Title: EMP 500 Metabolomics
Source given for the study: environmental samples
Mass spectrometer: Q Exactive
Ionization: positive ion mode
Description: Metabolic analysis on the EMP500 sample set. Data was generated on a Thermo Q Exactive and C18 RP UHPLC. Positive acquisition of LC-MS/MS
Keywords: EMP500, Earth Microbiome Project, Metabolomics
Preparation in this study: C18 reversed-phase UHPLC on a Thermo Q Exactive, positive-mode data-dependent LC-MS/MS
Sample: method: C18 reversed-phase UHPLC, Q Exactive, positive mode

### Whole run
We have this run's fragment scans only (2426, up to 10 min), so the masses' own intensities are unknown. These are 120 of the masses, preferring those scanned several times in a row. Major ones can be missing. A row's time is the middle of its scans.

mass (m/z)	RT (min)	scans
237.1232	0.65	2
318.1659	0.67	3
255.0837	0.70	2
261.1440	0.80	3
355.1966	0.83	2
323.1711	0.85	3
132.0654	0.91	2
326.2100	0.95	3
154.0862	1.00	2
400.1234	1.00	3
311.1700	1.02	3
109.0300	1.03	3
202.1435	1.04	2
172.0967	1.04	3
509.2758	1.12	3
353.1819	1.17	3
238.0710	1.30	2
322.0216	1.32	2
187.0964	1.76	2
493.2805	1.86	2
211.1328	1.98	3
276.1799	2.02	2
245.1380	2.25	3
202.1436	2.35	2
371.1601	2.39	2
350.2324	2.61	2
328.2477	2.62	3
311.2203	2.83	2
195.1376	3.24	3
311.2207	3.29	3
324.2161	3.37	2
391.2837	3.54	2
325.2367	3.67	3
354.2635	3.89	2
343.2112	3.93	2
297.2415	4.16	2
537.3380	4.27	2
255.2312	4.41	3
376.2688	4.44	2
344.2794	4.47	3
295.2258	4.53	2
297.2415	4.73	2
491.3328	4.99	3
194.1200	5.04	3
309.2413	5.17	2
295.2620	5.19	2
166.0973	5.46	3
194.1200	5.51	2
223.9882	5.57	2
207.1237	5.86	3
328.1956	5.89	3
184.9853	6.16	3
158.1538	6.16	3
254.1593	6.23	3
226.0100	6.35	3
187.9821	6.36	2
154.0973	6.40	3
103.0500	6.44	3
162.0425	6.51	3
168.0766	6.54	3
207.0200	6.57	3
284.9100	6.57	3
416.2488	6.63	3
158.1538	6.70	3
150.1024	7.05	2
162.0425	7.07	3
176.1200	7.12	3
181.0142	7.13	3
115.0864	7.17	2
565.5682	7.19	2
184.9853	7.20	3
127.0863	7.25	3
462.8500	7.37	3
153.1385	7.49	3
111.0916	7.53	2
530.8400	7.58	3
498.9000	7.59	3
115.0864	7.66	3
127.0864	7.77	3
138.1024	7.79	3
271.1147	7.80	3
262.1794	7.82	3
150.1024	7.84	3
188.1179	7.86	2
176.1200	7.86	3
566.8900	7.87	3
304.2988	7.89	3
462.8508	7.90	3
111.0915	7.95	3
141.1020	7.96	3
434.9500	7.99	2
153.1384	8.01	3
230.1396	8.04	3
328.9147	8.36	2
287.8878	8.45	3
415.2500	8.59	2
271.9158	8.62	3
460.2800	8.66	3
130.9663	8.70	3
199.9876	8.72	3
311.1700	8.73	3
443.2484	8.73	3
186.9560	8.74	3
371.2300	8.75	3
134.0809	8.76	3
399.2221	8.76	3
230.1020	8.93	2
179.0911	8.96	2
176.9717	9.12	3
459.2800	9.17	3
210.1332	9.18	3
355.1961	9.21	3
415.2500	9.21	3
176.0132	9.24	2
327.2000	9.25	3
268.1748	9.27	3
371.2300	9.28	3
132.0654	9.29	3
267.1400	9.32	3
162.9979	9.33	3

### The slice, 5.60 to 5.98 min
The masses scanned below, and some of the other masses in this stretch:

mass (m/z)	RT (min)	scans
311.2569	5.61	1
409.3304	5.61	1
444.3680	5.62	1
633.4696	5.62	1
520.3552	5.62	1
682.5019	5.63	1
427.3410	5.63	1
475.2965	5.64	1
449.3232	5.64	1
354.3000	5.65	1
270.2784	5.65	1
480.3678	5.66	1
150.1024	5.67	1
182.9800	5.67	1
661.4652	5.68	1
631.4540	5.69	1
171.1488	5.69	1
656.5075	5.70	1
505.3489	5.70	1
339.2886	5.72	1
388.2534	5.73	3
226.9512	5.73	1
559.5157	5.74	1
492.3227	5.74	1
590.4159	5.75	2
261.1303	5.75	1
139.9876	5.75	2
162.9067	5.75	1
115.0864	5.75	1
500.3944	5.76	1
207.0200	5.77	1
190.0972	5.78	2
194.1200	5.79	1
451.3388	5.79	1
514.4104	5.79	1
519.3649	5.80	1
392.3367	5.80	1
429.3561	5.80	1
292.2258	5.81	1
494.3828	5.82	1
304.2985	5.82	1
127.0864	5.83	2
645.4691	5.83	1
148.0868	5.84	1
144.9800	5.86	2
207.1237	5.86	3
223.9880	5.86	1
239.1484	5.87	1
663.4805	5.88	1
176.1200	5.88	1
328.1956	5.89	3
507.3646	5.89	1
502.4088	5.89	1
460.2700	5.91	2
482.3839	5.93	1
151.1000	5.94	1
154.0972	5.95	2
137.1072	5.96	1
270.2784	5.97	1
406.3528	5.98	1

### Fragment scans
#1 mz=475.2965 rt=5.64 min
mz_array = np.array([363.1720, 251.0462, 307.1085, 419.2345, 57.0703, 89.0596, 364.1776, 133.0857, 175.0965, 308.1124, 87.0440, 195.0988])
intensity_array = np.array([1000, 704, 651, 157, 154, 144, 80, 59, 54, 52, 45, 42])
C28H44O4P+; most likely C28H43O4P as [M+H]+. No structure assigned. Class: Organic phosphoric acids and derivatives.
Annotated peaks: m/z 57.0703 C4H9+; m/z 251.0462 C12H12O4P+; m/z 307.1085 C16H20O4P+ (C12H24 lost); m/z 363.1720 C20H28O4P+ (C8H16 lost); m/z 419.2345 C24H36O4P+ (C4H8 lost)

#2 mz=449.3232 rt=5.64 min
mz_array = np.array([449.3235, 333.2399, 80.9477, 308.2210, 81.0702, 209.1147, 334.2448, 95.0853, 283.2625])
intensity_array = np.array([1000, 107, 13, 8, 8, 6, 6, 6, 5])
Tentative composition C25H46NaO5+.
Chance of each structure for C25H46O5 [M+Na]+: 0.17 CCC(O)CC(O)CCC1C(C)CCC2C(O)C(C)CC(OC(=O)C(C)(C)CC)C12; 0.83 not listed
Annotated peaks: m/z 81.0702 C6H9+; m/z 95.0853 C7H11+; m/z 209.1147 C10H18NaO3+; m/z 283.2625 C18H35O2+ (C7H11NaO3 lost); m/z 333.2399 C19H34NaO3+ (C6H12O2 lost); m/z 449.3235 precursor

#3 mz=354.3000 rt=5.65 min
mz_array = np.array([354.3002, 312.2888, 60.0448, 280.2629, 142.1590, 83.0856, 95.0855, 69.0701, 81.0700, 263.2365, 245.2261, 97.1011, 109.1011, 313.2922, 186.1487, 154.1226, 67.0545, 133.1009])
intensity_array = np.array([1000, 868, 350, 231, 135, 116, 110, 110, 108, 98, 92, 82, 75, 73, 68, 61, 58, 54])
C21H40NO3+; most likely C21H39NO3 as [M+H]+. No structure assigned. Class: Fatty Acyls.
Chance of each structure: 0.18 methyl 10-acetamido-9-hydroxyoctadecanoate, CCCCCCCCC(NC(C)=O)C(O)CCCCCCCC(=O)OC as [M+H-H2O]+; 0.08 CCCCCCCCC1N=C(C)OC1CCCCCCCC(=O)OC as [M+H]+; 0.07 methyl 8-[(2S,3R)-1-acetyl-3-octylaziridin-2-yl]octanoate, CCCCCCCCC1C(CCCCCCCC(=O)OC)N1C(C)=O as [M+H]+; 0.06 CCCCCCCCC1OC(C)=NC1CCCCCCCC(=O)OC as [M+H]+; 0.61 not listed
Annotated peaks: m/z 60.0448 C2H6NO+; m/z 67.0545 C5H7+; m/z 69.0701 C5H9+; m/z 81.0700 C6H9+; m/z 83.0856 C6H11+; m/z 95.0855 C7H11+; m/z 97.1011 C7H13+; m/z 109.1011 C8H13+; m/z 133.1009 C10H13+; m/z 142.1590 C9H20N+; m/z 154.1226 C9H16NO+; m/z 186.1487 C10H20NO2+ (C11H20O lost); m/z 245.2261 C18H29+; m/z 263.2365 C18H31O+ (C3H9NO2 lost); m/z 280.2629 C18H34NO+ (C3H6O2 lost); m/z 312.2888 C19H38NO2+ (C2H2O lost); m/z 354.3002 precursor

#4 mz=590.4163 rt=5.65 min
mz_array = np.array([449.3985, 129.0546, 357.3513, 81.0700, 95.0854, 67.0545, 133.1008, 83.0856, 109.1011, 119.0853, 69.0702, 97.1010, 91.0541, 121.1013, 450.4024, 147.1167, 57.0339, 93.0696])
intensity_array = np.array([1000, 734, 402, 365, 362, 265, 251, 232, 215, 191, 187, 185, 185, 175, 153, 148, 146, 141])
Tentative composition C31H61NO7P+.
Annotated peaks: m/z 57.0339 C3H5O+; m/z 67.0545 C5H7+; m/z 69.0702 C5H9+; m/z 81.0700 C6H9+; m/z 83.0856 C6H11+; m/z 91.0541 C7H7+; m/z 93.0696 C7H9+; m/z 95.0854 C7H11+; m/z 97.1010 C7H13+; m/z 109.1011 C8H13+; m/z 119.0853 C9H11+; m/z 121.1013 C9H13+; m/z 129.0546 C6H9O3+; m/z 133.1008 C10H13+; m/z 147.1167 C11H15+; m/z 357.3513 C26H45+; m/z 449.3985 C29H53O3+ (C2H8NO4P lost)

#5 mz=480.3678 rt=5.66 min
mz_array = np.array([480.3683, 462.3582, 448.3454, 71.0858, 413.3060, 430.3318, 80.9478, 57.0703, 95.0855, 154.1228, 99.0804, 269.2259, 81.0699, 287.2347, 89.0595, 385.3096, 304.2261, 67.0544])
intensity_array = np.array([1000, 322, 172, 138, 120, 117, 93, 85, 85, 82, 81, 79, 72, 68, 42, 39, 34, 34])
Tentative composition C28H50NO5+.
Annotated peaks: m/z 57.0703 C4H9+; m/z 67.0544 C5H7+; m/z 71.0858 C5H11+; m/z 81.0699 C6H9+; m/z 95.0855 C7H11+; m/z 99.0804 C6H11O+; m/z 154.1228 C9H16NO+; m/z 304.2261 C19H30NO2+ (C9H20O3 lost); m/z 385.3096 C26H41O2+; m/z 413.3060 C27H41O3+; m/z 430.3318 C27H44NO3+; m/z 462.3582 C28H48NO4+ (H2O lost); m/z 480.3683 precursor

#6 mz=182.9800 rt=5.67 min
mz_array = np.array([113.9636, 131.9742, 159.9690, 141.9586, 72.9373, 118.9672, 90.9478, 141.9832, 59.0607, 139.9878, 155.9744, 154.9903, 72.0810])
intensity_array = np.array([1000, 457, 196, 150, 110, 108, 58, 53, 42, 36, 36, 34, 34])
Reads as inorganic or metal-containing ion.

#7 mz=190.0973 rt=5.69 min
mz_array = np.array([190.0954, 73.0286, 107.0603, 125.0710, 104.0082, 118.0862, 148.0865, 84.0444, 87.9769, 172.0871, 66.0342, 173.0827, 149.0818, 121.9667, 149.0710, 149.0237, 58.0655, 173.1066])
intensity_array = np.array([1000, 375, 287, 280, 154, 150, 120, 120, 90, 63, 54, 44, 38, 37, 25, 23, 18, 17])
Precursor loses H2O to 172.0871, C2H2O to 148.0865. Small ions: 148.0865 C8H10N3+, 107.0603 C6H7N2+, 84.0444 C4H6NO+, 66.0342 C4H4N+.

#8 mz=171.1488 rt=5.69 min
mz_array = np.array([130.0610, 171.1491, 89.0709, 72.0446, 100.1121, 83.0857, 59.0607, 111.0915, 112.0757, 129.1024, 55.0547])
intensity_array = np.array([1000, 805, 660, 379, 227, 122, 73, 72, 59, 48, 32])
C9H19N2O+; most likely C9H18N2O as [M+H]+. No structure assigned.
Chance of each structure for C9H18N2O [M+H]+: 0.21 3-amino-N-cyclohexylpropanamide, NCCC(=O)NC1CCCCC1; 0.05 3-amino-N-(1-methylcyclopentyl)propanamide, CC1(NC(=O)CCN)CCCC1; 0.03 2-amino-N-cyclohexylpropanamide, CC(N)C(=O)NC1CCCCC1; 0.03 3-Cyclohexyl-1,1-dimethylurea, CN(C)C(=O)NC1CCCCC1; 0.68 not listed
Annotated peaks: m/z 59.0607 C2H7N2+ (C7H12O lost); m/z 72.0446 C3H6NO+ (C6H13N lost); m/z 83.0857 C6H11+ (C3H8N2O lost); m/z 89.0709 C3H9N2O+ (C6H10 lost); m/z 100.1121 C6H14N+ (C3H5NO lost); m/z 111.0915 C6H11N2+ (C3H8O lost); m/z 112.0757 C6H10NO+ (C3H9N lost); m/z 129.1024 C6H13N2O+ (C3H6 lost); m/z 171.1491 precursor

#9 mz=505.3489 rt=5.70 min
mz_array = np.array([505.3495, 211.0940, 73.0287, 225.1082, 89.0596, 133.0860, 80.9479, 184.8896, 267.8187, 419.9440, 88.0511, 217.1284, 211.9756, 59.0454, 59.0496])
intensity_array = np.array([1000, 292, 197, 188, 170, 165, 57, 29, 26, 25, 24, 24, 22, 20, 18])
C28H50NaO6+; most likely C28H50O6 as [M+Na]+. No structure assigned. Another ion of the same compound would help confirm this.
Annotated peaks: m/z 59.0496 C3H7O+; m/z 73.0287 C3H5O2+; m/z 211.0940 C9H16NaO4+; m/z 505.3495 precursor

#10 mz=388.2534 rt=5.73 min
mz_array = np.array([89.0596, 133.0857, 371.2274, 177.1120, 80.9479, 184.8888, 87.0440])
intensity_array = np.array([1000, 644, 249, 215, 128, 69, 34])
Likely Octaethylene glycol, OCCOCCOCCOCCOCCOCCOCCOCCO (C16H34O9, [M+NH4]+). Class: Organooxygen compounds.
Chance of each structure for C16H34O9 [M+NH4]+: 0.90 Octaethylene glycol, OCCOCCOCCOCCOCCOCCOCCOCCO; 0.10 not listed
Annotated peaks: m/z 89.0596 C4H9O2+ (piece *CCOCCO); m/z 133.0857 C6H13O3+ (piece *CCOCCOCCO); m/z 177.1120 C8H17O4+ (piece *CCOCCOCCOCCO); m/z 371.2274 C16H35O9+ (NH3 lost)

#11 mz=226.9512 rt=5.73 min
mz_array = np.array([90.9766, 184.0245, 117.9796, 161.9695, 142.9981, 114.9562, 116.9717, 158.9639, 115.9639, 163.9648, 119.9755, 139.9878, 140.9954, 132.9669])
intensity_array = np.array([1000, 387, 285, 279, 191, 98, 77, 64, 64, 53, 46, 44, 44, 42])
Reads as salt cluster ion.

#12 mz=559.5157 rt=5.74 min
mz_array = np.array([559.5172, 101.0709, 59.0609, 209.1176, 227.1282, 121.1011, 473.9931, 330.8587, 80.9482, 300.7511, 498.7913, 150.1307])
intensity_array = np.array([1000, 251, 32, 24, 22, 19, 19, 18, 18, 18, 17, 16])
[M+Na]+ of C34H68N2O2; a weak lead is N-[2-(hexadecanoylamino)ethyl]hexadecanamide, CCCCCCCCCCCCCCCC(=O)NCCNC(=O)CCCCCCCCCCCCCCC or something close to it. Class: Fatty Acyls. Another ion of the same compound would help confirm this.
Annotated peaks: m/z 59.0609 C2H7N2+; m/z 101.0709 C4H9N2O+; m/z 121.1011 C9H13+; m/z 559.5172 precursor

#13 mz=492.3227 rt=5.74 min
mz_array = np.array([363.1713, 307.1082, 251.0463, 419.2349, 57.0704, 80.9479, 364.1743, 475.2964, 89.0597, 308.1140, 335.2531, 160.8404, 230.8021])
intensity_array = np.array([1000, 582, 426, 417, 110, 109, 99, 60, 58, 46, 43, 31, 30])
[M+NH4]+ of C28H43O4P; best candidate, uncertain: bis(2,4-ditert-butylphenyl) hydrogen phosphate, CC(C)(C)c1ccc(OP(=O)(O)Oc2ccc(C(C)(C)C)cc2C(C)(C)C)c(C(C)(C)C)c1.
Chance of each structure for C28H43O4P [M+NH4]+: 0.63 bis(2,4-ditert-butylphenyl) hydrogen phosphate, CC(C)(C)c1ccc(OP(=O)(O)Oc2ccc(C(C)(C)C)cc2C(C)(C)C)c(C(C)(C)C)c1; 0.04 bis(2,6-ditert-butylphenyl) hydrogen phosphate, CC(C)(C)c1cccc(C(C)(C)C)c1OP(=O)(O)Oc1c(C(C)(C)C)cccc1C(C)(C)C; 0.03 bis(3,5-ditert-butylphenyl) hydrogen phosphate, CC(C)(C)c1cc(OP(=O)(O)Oc2cc(C(C)(C)C)cc(C(C)(C)C)c2)cc(C(C)(C)C)c1; 0.30 not listed
Annotated peaks: m/z 57.0704 C4H9+; m/z 251.0463 C12H12O4P+; m/z 307.1082 C16H20O4P+ (C12H27N lost); m/z 363.1713 C20H28O4P+ (C8H19N lost); m/z 419.2349 C24H36O4P+ (C4H11N lost); m/z 475.2964 C28H44O4P+ (NH3 lost)

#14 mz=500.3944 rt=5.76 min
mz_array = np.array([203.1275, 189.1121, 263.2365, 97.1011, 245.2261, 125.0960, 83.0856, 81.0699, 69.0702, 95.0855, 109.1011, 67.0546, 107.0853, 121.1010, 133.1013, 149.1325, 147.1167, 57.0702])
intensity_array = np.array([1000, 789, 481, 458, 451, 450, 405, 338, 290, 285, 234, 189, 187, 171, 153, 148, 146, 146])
Comes out with scan 9, and together they fit one molecule, C28H50O6, as [M+Na]+ there and [M+NH4]+ here. The ion is then C28H54NO6+.
Annotated peaks: m/z 57.0702 C4H9+; m/z 67.0546 C5H7+; m/z 69.0702 C5H9+; m/z 81.0699 C6H9+; m/z 83.0856 C6H11+; m/z 95.0855 C7H11+; m/z 97.1011 C7H13+; m/z 107.0853 C8H11+; m/z 109.1011 C8H13+; m/z 121.1010 C9H13+; m/z 125.0960 C8H13O+; m/z 133.1013 C10H13+; m/z 147.1167 C11H15+; m/z 149.1325 C11H17+; m/z 189.1121 C9H17O4+; m/z 203.1275 C10H19O4+; m/z 245.2261 C18H29+; m/z 263.2365 C18H31O+

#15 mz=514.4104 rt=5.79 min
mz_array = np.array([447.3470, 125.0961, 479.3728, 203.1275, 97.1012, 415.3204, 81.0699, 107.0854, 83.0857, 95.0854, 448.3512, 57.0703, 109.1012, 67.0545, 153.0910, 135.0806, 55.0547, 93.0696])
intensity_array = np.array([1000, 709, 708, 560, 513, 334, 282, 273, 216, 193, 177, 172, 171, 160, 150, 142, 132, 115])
C29H56NO6+; most likely C29H52O6 as [M+NH4]+. No structure assigned. Class: Fatty Acyls.
Annotated peaks: m/z 55.0547 C4H7+; m/z 57.0703 C4H9+; m/z 67.0545 C5H7+; m/z 81.0699 C6H9+; m/z 83.0857 C6H11+; m/z 93.0696 C7H9+; m/z 95.0854 C7H11+; m/z 97.1012 C7H13+; m/z 107.0854 C8H11+; m/z 109.1012 C8H13+; m/z 125.0961 C8H13O+; m/z 135.0806 C9H11O+; m/z 153.0910 C9H13O2+; m/z 203.1275 C10H19O4+; m/z 415.3204 C27H43O3+; m/z 447.3470 C28H47O4+; m/z 479.3728 C29H51O5+ (H2O + NH3 lost)

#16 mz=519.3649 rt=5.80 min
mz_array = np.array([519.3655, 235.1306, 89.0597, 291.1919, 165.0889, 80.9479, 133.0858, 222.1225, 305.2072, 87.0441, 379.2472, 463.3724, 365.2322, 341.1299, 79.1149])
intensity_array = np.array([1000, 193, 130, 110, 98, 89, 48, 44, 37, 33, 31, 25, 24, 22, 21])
Comes out with scan 15, and the two masses fit one molecule, C29H52O6, as [M+NH4]+ there and [M+Na]+ here. The ion is then C29H52NaO6+.
Annotated peaks: m/z 87.0441 C4H7O2+; m/z 165.0889 C8H14NaO2+; m/z 235.1306 C12H20NaO3+; m/z 291.1919 C16H28NaO3+; m/z 305.2072 C17H30NaO3+; m/z 365.2322 C21H33O5+; m/z 519.3655 precursor

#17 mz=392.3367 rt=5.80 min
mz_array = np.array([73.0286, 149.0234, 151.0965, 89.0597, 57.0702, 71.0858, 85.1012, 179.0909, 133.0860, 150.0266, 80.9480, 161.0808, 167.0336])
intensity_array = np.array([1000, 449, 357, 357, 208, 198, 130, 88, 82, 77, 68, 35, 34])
C21H46NO5+; most likely C21H42O5 as [M+NH4]+. No structure assigned.
Chance of each structure for C21H42O5 [M+NH4]+: 0.19 CCCCCCCCCCCCCCOCCOCCOCCOC=O (in silico); 0.81 not listed
Annotated peaks: m/z 57.0702 C4H9+; m/z 71.0858 C5H11+; m/z 73.0286 C3H5O2+; m/z 85.1012 C6H13+; m/z 151.0965 C6H15O4+; m/z 179.0909 C7H15O5+

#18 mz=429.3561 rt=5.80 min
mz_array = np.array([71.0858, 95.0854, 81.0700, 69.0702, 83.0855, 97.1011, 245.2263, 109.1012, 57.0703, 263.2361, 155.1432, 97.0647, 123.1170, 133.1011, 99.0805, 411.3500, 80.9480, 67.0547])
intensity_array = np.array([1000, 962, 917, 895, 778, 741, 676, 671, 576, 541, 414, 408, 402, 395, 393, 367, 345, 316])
A weak lead: MG 22:1;O, C25H48O5, [M+H]+.
Annotated peaks: m/z 57.0703 C4H9+; m/z 67.0547 C5H7+; m/z 69.0702 C5H9+; m/z 71.0858 C5H11+; m/z 81.0700 C6H9+; m/z 83.0855 C6H11+; m/z 95.0854 C7H11+; m/z 97.0647 C6H9O+; m/z 97.1011 C7H13+; m/z 99.0805 C6H11O+; m/z 109.1012 C8H13+; m/z 123.1170 C9H15+; m/z 133.1011 C10H13+; m/z 155.1432 C10H19O+

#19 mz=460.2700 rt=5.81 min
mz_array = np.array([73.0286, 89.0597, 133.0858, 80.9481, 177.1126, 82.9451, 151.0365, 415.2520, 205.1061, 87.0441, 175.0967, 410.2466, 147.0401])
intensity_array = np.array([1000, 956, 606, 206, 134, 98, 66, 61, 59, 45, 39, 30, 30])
Small ions: 89.0597 C4H9O2+, 73.0286 C3H5O2+. Tentative formulas, best first: C26H38NO6+, score 0.45.

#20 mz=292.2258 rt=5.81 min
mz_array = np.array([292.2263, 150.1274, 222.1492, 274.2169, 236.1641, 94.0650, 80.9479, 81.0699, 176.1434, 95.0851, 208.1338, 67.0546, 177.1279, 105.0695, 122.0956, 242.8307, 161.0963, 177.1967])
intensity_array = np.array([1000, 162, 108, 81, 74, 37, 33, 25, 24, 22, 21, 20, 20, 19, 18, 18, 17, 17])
The ion is C18H30NO2+.
Annotated peaks: m/z 67.0546 C5H7+; m/z 81.0699 C6H9+; m/z 94.0650 C6H8N+ (C12H22O2 lost); m/z 95.0851 C7H11+ (C11H19NO2 lost); m/z 105.0695 C8H9+ (C10H21NO2 lost); m/z 122.0956 C8H12N+ (C10H18O2 lost); m/z 150.1274 C10H16N+ (C8H14O2 lost); m/z 161.0963 C11H13O+ (C7H17NO lost); m/z 176.1434 C12H18N+ (C6H12O2 lost); m/z 177.1279 C12H17O+ (C6H13NO lost); m/z 208.1338 C12H18NO2+ (C6H12 lost); m/z 222.1492 C13H20NO2+ (C5H10 lost); m/z 236.1641 C14H22NO2+ (C4H8 lost); m/z 274.2169 C18H28NO+ (H2O lost); m/z 292.2263 precursor

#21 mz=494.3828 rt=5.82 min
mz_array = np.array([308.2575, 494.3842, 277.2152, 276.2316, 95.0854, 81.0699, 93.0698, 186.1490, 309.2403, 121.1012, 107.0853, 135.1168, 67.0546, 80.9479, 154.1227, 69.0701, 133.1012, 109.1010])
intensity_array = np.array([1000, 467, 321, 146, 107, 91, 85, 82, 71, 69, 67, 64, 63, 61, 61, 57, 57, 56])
The ion is C29H52NO5+.
Annotated peaks: m/z 67.0546 C5H7+; m/z 69.0701 C5H9+; m/z 81.0699 C6H9+; m/z 93.0698 C7H9+; m/z 95.0854 C7H11+; m/z 107.0853 C8H11+; m/z 109.1010 C8H13+; m/z 121.1012 C9H13+; m/z 133.1012 C10H13+; m/z 135.1168 C10H15+; m/z 154.1227 C9H16NO+; m/z 186.1490 C10H20NO2+; m/z 276.2316 C18H30NO+; m/z 277.2152 C18H29O2+; m/z 308.2575 C19H34NO2+ (C10H18O3 lost); m/z 494.3842 precursor

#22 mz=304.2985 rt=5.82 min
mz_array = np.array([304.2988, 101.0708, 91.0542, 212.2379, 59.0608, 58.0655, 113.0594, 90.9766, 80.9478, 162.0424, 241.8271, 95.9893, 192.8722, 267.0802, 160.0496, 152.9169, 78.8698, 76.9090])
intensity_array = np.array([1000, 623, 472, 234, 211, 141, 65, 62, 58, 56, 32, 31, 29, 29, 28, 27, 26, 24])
The ion is C21H38N+. A better scan would help confirm this.

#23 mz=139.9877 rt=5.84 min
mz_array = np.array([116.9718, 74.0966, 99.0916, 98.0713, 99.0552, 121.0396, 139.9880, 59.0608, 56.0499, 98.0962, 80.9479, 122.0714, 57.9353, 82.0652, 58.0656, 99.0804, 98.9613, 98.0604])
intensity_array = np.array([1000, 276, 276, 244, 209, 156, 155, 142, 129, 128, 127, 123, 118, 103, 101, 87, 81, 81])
Reads as nickel adduct ion (NiC4H6N2+).

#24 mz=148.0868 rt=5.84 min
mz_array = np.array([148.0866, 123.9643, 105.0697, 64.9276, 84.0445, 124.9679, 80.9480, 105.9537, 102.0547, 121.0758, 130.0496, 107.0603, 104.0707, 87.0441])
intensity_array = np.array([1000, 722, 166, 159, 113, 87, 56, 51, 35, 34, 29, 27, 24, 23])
The ion is C8H10N3+. A better scan would help confirm this.

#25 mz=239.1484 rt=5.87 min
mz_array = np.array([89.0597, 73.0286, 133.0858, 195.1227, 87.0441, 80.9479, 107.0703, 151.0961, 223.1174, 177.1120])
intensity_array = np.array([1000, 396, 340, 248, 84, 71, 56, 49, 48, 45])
Likely pentaethylene glycol, OCCOCCOCCOCCOCCO (C10H22O6, [M+H]+). Class: Organooxygen compounds.
Chance of each structure for C10H22O6 [M+H]+: 0.88 pentaethylene glycol, OCCOCCOCCOCCOCCO; 0.12 not listed
Annotated peaks: m/z 73.0286 C3H5O2+; m/z 87.0441 C4H7O2+; m/z 89.0597 C4H9O2+ (piece *CCOCCO); m/z 107.0703 C4H11O3+ (piece *OCCOCCO); m/z 133.0858 C6H13O3+ (piece *CCOCCOCCO); m/z 151.0961 C6H15O4+ (piece *OCCOCCOCCO); m/z 177.1120 C8H17O4+ (piece *CCOCCOCCOCCO); m/z 195.1227 C8H19O5+ (C2H4O lost); m/z 223.1174 C9H19O6+ (CH4 lost)

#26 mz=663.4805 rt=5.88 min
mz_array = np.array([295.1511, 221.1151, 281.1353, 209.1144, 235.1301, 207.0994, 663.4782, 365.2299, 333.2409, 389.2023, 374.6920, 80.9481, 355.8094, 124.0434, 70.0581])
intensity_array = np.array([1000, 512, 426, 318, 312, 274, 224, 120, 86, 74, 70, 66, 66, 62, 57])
Tentative formulas, best first: C37H68NaO8+, score 0.31.

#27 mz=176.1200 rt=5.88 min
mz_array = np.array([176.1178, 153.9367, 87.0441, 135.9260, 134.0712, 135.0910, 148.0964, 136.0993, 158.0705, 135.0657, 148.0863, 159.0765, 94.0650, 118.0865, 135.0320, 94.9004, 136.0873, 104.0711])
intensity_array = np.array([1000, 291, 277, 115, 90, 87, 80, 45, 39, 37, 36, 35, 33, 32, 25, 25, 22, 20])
Small ions: 94.0650 C6H8N+.

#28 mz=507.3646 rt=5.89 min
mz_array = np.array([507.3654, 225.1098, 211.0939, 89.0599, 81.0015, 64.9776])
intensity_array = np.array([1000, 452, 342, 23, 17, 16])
Tentative composition C28H52NaO6+. A better scan would help confirm this.
Annotated peaks: m/z 211.0939 C9H16NaO4+; m/z 225.1098 C10H18NaO4+; m/z 507.3654 precursor

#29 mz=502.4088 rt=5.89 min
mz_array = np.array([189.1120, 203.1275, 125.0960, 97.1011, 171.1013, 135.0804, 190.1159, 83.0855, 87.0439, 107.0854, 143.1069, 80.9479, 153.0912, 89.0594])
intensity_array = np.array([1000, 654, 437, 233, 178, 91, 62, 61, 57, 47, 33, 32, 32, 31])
C28H56NO6+; most likely C28H52O6 as [M+NH4]+. No structure assigned. Class: Fatty Acyls.
Annotated peaks: m/z 83.0855 C6H11+; m/z 87.0439 C4H7O2+; m/z 97.1011 C7H13+; m/z 107.0854 C8H11+; m/z 125.0960 C8H13O+; m/z 135.0804 C9H11O+; m/z 171.1013 C9H15O3+; m/z 189.1120 C9H17O4+; m/z 203.1275 C10H19O4+

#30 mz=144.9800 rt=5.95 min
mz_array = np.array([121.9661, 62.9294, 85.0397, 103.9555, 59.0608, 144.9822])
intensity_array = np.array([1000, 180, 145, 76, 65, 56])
Reads as inorganic or metal-containing ion. A better scan would help confirm this.

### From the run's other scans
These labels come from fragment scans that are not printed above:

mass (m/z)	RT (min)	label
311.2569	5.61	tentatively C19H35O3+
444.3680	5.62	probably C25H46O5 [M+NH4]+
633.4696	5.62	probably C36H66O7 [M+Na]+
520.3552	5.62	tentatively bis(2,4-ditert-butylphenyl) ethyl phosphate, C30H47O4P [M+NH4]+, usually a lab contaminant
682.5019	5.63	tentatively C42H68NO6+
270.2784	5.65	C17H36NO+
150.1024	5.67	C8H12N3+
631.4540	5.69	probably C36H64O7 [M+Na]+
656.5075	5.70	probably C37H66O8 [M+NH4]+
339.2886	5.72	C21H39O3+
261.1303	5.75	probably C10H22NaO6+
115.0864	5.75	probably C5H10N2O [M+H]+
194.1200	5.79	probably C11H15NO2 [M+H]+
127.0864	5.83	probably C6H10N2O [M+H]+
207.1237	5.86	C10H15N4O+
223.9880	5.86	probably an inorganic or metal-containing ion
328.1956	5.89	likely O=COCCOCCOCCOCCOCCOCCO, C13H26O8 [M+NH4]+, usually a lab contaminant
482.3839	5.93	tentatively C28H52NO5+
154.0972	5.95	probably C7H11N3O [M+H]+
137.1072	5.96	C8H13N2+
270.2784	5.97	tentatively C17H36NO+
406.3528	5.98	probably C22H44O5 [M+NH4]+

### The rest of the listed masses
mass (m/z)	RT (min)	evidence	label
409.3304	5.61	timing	probably [M+H-H2O]+ of the molecule that gives 444.3680 (C25H46O5)
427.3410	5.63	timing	probably [M+H]+ of the molecule that gives 444.3680 (C25H46O5)
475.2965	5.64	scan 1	probably C28H43O4P [M+H]+
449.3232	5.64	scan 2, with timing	probably [M+Na]+ of the molecule that gives 444.3680 (C25H46O5)
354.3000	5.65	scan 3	probably C21H39NO3 [M+H]+
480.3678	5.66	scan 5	tentatively C28H50NO5+
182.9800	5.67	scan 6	probably an inorganic or metal-containing ion
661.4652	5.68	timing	probably [M+Na]+ of the molecule that gives 656.5075 (C37H66O8)
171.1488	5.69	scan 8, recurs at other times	probably C9H18N2O [M+H]+ (perhaps background, or a peak's tail)
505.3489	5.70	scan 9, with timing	probably [M+Na]+ of the molecule that gives 500.3944 (C28H50O6)
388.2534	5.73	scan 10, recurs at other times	likely Octaethylene glycol, C16H34O9 [M+NH4]+, usually a lab contaminant (perhaps background, or a peak's tail)
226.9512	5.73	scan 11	probably a salt cluster ion
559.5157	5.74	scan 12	tentatively N-[2-(hexadecanoylamino)ethyl]hexadecanamide or an isomer, C34H68N2O2 [M+Na]+, usually a lab contaminant
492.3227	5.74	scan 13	tentatively bis(2,4-ditert-butylphenyl) hydrogen phosphate, C28H43O4P [M+NH4]+, usually a lab contaminant
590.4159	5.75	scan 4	tentatively C31H61NO7P+
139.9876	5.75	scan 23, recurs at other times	probably a nickel adduct ion (perhaps background, or a peak's tail)
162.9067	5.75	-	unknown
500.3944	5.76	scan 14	probably C28H50O6 [M+NH4]+
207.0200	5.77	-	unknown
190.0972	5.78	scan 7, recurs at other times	unknown (perhaps background, or a peak's tail)
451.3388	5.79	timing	probably [M+Na]+ of the molecule that gives 429.3561 (tentatively MG 22:1;O)
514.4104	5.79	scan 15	probably C29H52O6 [M+NH4]+
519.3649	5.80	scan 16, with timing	probably [M+Na]+ of the molecule that gives 514.4104 (C29H52O6)
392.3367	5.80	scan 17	probably C21H42O5 [M+NH4]+
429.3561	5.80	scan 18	tentatively MG 22:1;O, C25H48O5 [M+H]+
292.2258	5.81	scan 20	C18H30NO2+
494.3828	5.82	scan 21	C29H52NO5+
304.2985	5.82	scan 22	probably C21H38N+
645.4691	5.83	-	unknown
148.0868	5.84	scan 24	probably C8H10N3+
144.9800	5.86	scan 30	probably an inorganic or metal-containing ion
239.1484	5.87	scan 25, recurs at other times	likely pentaethylene glycol, C10H22O6 [M+H]+, usually a lab contaminant (perhaps background, or a peak's tail)
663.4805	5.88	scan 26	unknown
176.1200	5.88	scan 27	unknown
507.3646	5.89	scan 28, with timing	probably [M+Na]+ of the molecule that gives 502.4088 (C28H52O6)
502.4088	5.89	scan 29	probably C28H52O6 [M+NH4]+
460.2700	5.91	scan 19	unknown
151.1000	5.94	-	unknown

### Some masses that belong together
- At 5.62 min, 4 masses probably come from one molecule, C25H46O5: 444.3680 [M+NH4]+, 427.3410 [M+H]+, 449.3232 [M+Na]+ and 409.3304 [M+H-H2O]+.
- At 5.70 min, 2 masses probably come from one molecule, C37H66O8: 656.5075 [M+NH4]+ and 661.4652 [M+Na]+.
- At 5.76 min, 2 masses probably come from one molecule, C28H50O6: 500.3944 [M+NH4]+ and 505.3489 [M+Na]+.
- At 5.79 min, 2 masses probably come from one molecule, C29H52O6: 514.4104 [M+NH4]+ and 519.3649 [M+Na]+.
- At 5.80 min, 2 masses probably come from one molecule, tentatively MG 22:1;O (C25H48O5): 429.3561 [M+H]+ and 451.3388 [M+Na]+.
- At 5.89 min, 2 masses probably come from one molecule, C28H52O6: 502.4088 [M+NH4]+ and 507.3646 [M+Na]+.